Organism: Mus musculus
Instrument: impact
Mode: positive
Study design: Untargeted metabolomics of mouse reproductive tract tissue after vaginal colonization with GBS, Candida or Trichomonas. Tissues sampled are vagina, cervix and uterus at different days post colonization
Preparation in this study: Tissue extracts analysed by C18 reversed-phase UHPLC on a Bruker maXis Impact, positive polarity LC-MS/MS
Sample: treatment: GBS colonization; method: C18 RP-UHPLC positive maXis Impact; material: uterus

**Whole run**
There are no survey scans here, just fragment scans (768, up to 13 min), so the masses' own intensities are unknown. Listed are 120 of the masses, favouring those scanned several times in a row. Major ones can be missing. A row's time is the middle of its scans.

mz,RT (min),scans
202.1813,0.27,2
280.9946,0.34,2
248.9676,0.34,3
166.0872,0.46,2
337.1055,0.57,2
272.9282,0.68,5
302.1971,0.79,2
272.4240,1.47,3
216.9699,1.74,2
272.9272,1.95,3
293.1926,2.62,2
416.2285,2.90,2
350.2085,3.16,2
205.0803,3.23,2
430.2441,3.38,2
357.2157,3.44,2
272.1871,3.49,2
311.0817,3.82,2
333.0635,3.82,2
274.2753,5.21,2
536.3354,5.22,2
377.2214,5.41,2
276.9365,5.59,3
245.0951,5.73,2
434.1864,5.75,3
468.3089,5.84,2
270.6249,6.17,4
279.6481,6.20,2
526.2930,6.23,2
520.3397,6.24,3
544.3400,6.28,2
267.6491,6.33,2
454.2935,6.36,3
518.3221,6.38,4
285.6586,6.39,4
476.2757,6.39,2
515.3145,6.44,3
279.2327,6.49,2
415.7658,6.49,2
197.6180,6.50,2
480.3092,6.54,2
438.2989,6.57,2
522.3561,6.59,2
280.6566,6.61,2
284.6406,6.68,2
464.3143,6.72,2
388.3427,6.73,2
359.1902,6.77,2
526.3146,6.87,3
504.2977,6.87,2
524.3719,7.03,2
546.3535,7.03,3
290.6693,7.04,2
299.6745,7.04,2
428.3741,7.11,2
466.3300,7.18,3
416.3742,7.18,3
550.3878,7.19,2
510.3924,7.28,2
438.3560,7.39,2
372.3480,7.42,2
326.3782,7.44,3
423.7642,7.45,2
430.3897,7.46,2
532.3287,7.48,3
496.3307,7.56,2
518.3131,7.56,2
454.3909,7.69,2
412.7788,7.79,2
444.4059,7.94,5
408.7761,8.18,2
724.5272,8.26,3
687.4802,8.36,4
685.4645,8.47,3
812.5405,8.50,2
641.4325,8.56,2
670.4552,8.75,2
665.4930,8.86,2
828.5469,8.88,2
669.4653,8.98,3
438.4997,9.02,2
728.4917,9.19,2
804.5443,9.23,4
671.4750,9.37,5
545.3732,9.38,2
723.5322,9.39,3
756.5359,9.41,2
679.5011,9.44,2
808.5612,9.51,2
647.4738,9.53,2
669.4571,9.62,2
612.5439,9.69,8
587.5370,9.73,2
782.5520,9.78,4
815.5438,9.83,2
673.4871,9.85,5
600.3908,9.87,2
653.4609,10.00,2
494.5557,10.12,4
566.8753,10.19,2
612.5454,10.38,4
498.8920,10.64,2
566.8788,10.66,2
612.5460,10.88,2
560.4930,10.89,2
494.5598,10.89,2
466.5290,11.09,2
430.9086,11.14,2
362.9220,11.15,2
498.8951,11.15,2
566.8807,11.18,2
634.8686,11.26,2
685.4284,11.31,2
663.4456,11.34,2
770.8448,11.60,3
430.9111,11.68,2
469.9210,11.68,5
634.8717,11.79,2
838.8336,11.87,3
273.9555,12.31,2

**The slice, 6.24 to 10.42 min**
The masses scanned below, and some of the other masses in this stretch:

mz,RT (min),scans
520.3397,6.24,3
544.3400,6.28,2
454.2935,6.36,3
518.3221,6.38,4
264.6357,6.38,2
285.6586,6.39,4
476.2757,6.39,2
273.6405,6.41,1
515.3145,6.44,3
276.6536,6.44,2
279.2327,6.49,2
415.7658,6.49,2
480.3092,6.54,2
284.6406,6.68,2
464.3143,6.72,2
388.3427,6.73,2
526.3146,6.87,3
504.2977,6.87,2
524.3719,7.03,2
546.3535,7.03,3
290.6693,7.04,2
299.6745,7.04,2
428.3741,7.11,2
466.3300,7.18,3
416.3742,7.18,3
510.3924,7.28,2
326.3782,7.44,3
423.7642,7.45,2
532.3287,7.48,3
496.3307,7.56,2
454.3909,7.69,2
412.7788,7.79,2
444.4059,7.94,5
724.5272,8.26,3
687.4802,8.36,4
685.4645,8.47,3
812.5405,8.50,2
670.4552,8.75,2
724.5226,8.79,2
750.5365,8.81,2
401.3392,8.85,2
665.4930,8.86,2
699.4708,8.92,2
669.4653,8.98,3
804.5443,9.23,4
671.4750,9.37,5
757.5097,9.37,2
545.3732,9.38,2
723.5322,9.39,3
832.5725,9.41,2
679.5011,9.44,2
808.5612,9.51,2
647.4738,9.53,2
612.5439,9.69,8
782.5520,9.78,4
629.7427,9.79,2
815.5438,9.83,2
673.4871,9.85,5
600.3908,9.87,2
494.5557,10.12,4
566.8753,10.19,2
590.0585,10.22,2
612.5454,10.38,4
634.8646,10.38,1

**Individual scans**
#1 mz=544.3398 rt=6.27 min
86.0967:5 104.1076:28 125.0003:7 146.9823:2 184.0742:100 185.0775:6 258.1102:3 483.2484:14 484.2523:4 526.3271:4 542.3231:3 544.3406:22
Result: Likely the lipid LPC 20:4 (C28H50NO7P, [M+H]+).
Peaks: 86.0967: C5H12N+ | 104.1076: C5H14NO+ | 125.0003: C2H6O4P+ | 184.0742: C5H15NO4P+ | 544.3406: C28H51NO7P+ (precursor)

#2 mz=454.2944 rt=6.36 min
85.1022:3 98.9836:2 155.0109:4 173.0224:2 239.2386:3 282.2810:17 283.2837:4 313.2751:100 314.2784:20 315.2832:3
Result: Level 3: LPE 16:0 | C21H44NO7P | [M+H]+. The spectrum gives chain length, not branching or attachment site.
Peaks: 282.2810: C18H36NO+ | 313.2751: C19H37O3+

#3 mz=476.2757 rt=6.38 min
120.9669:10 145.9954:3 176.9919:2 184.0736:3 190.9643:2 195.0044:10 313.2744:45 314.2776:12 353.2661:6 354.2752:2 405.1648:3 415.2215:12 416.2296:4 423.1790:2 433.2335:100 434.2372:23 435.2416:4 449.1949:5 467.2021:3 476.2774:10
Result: Appears at about the same time as scan 2, and the two masses fit one molecule, C21H44NO7P, as [M+H]+ there and [M+Na]+ here. Tentatively the lipid LPE 16:0 (C21H44NO7P, [M+Na]+).
Peaks: 195.0044: C3H9NaO6P+ | 313.2744: C19H37O3+ | 433.2335: C19H39NaO7P+ | 476.2774: C21H44NNaO7P+ (precursor)

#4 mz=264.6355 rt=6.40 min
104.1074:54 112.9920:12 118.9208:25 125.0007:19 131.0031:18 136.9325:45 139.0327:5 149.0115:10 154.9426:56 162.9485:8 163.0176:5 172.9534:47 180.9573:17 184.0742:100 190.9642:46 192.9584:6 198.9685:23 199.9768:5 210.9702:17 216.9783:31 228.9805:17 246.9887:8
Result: Reads as inorganic or metal-containing ion. A better scan would help confirm this.

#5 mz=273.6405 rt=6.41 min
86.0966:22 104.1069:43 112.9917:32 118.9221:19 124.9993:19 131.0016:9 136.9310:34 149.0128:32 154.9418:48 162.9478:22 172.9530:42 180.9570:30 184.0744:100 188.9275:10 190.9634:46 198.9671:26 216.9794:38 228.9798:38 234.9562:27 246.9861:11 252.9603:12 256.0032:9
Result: No annotation.

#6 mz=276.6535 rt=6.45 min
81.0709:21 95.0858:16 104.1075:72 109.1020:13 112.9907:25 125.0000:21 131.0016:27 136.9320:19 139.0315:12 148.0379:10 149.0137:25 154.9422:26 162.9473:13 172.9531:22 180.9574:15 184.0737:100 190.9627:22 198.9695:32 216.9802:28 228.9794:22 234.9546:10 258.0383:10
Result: Reads as inorganic or metal-containing ion. A better scan would help confirm this.

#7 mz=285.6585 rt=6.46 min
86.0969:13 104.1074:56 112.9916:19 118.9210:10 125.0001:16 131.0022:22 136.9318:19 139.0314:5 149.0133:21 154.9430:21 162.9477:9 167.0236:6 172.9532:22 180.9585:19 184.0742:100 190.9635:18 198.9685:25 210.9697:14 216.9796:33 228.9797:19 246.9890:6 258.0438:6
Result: Reads as inorganic or metal-containing ion. A better scan would help confirm this.

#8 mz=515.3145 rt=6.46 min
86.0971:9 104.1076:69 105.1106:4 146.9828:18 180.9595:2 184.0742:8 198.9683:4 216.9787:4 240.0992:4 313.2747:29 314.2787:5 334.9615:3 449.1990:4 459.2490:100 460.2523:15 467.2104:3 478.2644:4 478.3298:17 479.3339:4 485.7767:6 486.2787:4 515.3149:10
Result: No confident match or formula.

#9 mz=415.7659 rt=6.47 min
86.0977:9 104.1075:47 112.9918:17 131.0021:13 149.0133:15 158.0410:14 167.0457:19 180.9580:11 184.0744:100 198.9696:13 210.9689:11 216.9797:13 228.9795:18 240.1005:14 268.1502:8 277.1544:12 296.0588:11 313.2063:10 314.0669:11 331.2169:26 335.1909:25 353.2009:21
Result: Unknown.

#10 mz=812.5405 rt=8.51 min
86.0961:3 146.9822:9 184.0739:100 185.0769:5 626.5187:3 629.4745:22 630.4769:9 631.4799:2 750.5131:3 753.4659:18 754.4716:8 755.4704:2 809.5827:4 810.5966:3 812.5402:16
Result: Ion formula probably C44H79NO10P+. A better scan would help confirm this.
Peaks: 184.0739: C5H15NO4P+ | 812.5402: C44H79NO10P+ (precursor)

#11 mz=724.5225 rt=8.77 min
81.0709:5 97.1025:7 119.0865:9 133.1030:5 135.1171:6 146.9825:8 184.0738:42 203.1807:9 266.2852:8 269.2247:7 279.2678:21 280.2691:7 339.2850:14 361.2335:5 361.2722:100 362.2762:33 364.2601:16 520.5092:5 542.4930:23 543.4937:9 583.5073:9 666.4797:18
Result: Ion formula probably C39H76NNaO7P+. Another ion of the same compound would help confirm this.
Peaks: 81.0709: C6H9+ | 97.1025: C7H13+ | 119.0865: C9H11+ | 135.1171: C10H15+ | 146.9825: C2H5NaO4P+ | 203.1807: C15H23+ | 266.2852: C18H36N+ | 279.2678: C17H36NaO+ | 361.2722: C21H38NaO3+ | 542.4930: C34H65NNaO2+ | 583.5073: C37H68NaO3+

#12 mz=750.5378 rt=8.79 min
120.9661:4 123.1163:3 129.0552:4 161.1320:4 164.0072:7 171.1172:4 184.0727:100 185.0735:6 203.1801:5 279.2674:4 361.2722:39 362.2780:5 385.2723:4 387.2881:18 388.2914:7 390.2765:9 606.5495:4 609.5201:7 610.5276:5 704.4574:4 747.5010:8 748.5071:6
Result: Ion formula probably C41H78NNaO7P+. Another ion of the same compound would help confirm this.

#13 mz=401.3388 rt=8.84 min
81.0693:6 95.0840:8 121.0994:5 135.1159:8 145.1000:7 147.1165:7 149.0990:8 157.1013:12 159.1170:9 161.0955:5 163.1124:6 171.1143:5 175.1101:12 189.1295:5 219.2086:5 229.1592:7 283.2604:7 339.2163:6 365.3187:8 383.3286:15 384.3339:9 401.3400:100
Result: Mass differences fit H2O to 383.3286, 2 H2O to 365.3187.

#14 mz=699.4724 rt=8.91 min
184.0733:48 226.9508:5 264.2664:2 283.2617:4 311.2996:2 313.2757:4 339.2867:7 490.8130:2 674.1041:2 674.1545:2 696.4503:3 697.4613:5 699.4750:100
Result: Ion formula probably C37H68N2O8P+.
Peaks: 184.0733: C5H15NO4P+ | 313.2757: C19H37O3+ | 699.4750: C37H68N2O8P+ (precursor)

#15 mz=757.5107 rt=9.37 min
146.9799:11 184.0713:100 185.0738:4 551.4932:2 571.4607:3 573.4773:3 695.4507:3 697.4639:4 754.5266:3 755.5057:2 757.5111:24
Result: Ion formula probably C40H74N2O9P+. A better scan would help confirm this.

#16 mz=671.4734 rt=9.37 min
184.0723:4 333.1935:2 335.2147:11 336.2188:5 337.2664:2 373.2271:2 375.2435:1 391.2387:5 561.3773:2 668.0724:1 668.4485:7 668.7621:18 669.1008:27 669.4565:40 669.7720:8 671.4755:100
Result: Ion formula probably C34H69N2NaO7P+. Another ion of the same compound would help confirm this.

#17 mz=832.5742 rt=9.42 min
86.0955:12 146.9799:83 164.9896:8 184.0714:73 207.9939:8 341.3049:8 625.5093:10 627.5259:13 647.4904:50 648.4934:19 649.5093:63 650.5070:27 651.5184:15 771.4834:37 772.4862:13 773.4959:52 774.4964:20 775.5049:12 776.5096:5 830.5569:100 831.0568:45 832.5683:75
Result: Ion formula probably C46H82NNaO8P+. What was isolated is the M+2 isotope of that ion.

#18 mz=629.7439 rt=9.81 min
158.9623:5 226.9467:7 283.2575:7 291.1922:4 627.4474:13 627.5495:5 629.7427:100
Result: Reads as inorganic or metal-containing ion. A better scan would help confirm this.

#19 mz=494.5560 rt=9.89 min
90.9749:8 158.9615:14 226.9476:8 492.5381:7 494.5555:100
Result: Reads as inorganic or metal-containing ion.

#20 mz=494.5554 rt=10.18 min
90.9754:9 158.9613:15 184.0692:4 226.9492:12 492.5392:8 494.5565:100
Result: Reads as inorganic or metal-containing ion.

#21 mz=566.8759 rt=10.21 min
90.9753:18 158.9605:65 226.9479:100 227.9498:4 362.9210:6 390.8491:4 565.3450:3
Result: Reads as inorganic or metal-containing ion.

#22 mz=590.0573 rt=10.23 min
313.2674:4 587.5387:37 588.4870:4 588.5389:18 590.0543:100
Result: Reads as inorganic or metal-containing ion. A better scan would help confirm this.

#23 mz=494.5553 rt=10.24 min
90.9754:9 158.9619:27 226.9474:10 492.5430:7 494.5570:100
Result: Reads as inorganic or metal-containing ion.

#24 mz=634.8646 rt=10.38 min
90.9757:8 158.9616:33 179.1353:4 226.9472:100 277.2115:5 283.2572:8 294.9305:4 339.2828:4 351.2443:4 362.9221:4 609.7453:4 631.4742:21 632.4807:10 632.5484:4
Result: Reads as inorganic or metal-containing ion.

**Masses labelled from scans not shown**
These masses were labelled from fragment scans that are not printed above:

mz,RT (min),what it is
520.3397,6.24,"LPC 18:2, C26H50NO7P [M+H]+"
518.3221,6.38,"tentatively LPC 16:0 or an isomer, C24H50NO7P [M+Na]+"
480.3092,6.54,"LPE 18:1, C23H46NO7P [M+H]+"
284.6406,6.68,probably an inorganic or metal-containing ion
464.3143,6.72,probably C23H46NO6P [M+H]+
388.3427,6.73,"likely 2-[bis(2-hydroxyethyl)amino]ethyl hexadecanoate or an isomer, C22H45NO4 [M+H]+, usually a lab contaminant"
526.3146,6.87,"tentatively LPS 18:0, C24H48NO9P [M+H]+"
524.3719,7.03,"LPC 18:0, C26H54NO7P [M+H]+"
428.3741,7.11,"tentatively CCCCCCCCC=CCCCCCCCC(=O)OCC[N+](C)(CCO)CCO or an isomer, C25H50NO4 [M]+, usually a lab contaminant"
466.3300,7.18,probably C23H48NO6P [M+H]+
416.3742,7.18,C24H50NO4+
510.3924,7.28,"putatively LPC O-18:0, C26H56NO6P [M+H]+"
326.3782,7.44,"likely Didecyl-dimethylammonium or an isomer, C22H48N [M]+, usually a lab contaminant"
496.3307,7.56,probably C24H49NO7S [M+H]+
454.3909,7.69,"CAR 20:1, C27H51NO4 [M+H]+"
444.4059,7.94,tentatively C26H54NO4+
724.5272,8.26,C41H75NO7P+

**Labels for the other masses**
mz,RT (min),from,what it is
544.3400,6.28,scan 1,"likely LPC 20:4, C28H50NO7P [M+H]+"
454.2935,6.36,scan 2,"LPE 16:0, C21H44NO7P [M+H]+"
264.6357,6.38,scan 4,probably an inorganic or metal-containing ion
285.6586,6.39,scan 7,probably an inorganic or metal-containing ion
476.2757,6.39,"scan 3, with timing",probably [M+Na]+ of the molecule that gives 454.2935 (LPE 16:0)
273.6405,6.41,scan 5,unassigned
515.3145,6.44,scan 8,unassigned
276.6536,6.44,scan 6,probably an inorganic or metal-containing ion
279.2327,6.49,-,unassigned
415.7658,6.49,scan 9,unassigned
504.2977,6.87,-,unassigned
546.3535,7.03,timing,probably [M+Na]+ of the molecule that gives 524.3719 (LPC 18:0)
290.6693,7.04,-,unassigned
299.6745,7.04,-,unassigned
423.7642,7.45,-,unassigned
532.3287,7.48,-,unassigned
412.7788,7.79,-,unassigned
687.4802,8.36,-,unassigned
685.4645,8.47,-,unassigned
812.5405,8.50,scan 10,tentatively C44H79NO10P+
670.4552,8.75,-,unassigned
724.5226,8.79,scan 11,tentatively C39H76NNaO7P+
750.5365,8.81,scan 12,tentatively C41H78NNaO7P+
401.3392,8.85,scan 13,unassigned
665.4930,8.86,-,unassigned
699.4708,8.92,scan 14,tentatively C37H68N2O8P+
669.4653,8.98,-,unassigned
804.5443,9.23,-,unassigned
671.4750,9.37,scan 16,tentatively C34H69N2NaO7P+
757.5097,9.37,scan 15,tentatively C40H74N2O9P+
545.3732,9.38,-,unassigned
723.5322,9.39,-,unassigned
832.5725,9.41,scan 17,perhaps an isotope peak of C46H82NNaO8P+
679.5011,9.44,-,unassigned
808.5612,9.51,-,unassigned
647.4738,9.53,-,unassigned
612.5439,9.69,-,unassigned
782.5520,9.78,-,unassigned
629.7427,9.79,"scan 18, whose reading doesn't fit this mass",unassigned
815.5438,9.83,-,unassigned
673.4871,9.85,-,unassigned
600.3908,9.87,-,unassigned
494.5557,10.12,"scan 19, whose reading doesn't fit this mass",unassigned
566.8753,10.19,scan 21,probably an inorganic or metal-containing ion
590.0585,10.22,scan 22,probably an inorganic or metal-containing ion
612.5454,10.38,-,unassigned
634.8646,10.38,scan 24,probably an inorganic or metal-containing ion

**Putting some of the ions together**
- At 6.36 min, 2 masses probably come from one molecule, LPE 16:0 (C21H44NO7P): 454.2935 [M+H]+ and 476.2757 [M+Na]+.
- At 7.03 min, 2 masses probably come from one molecule, LPC 18:0 (C26H54NO7P): 524.3719 [M+H]+ and 546.3535 [M+Na]+.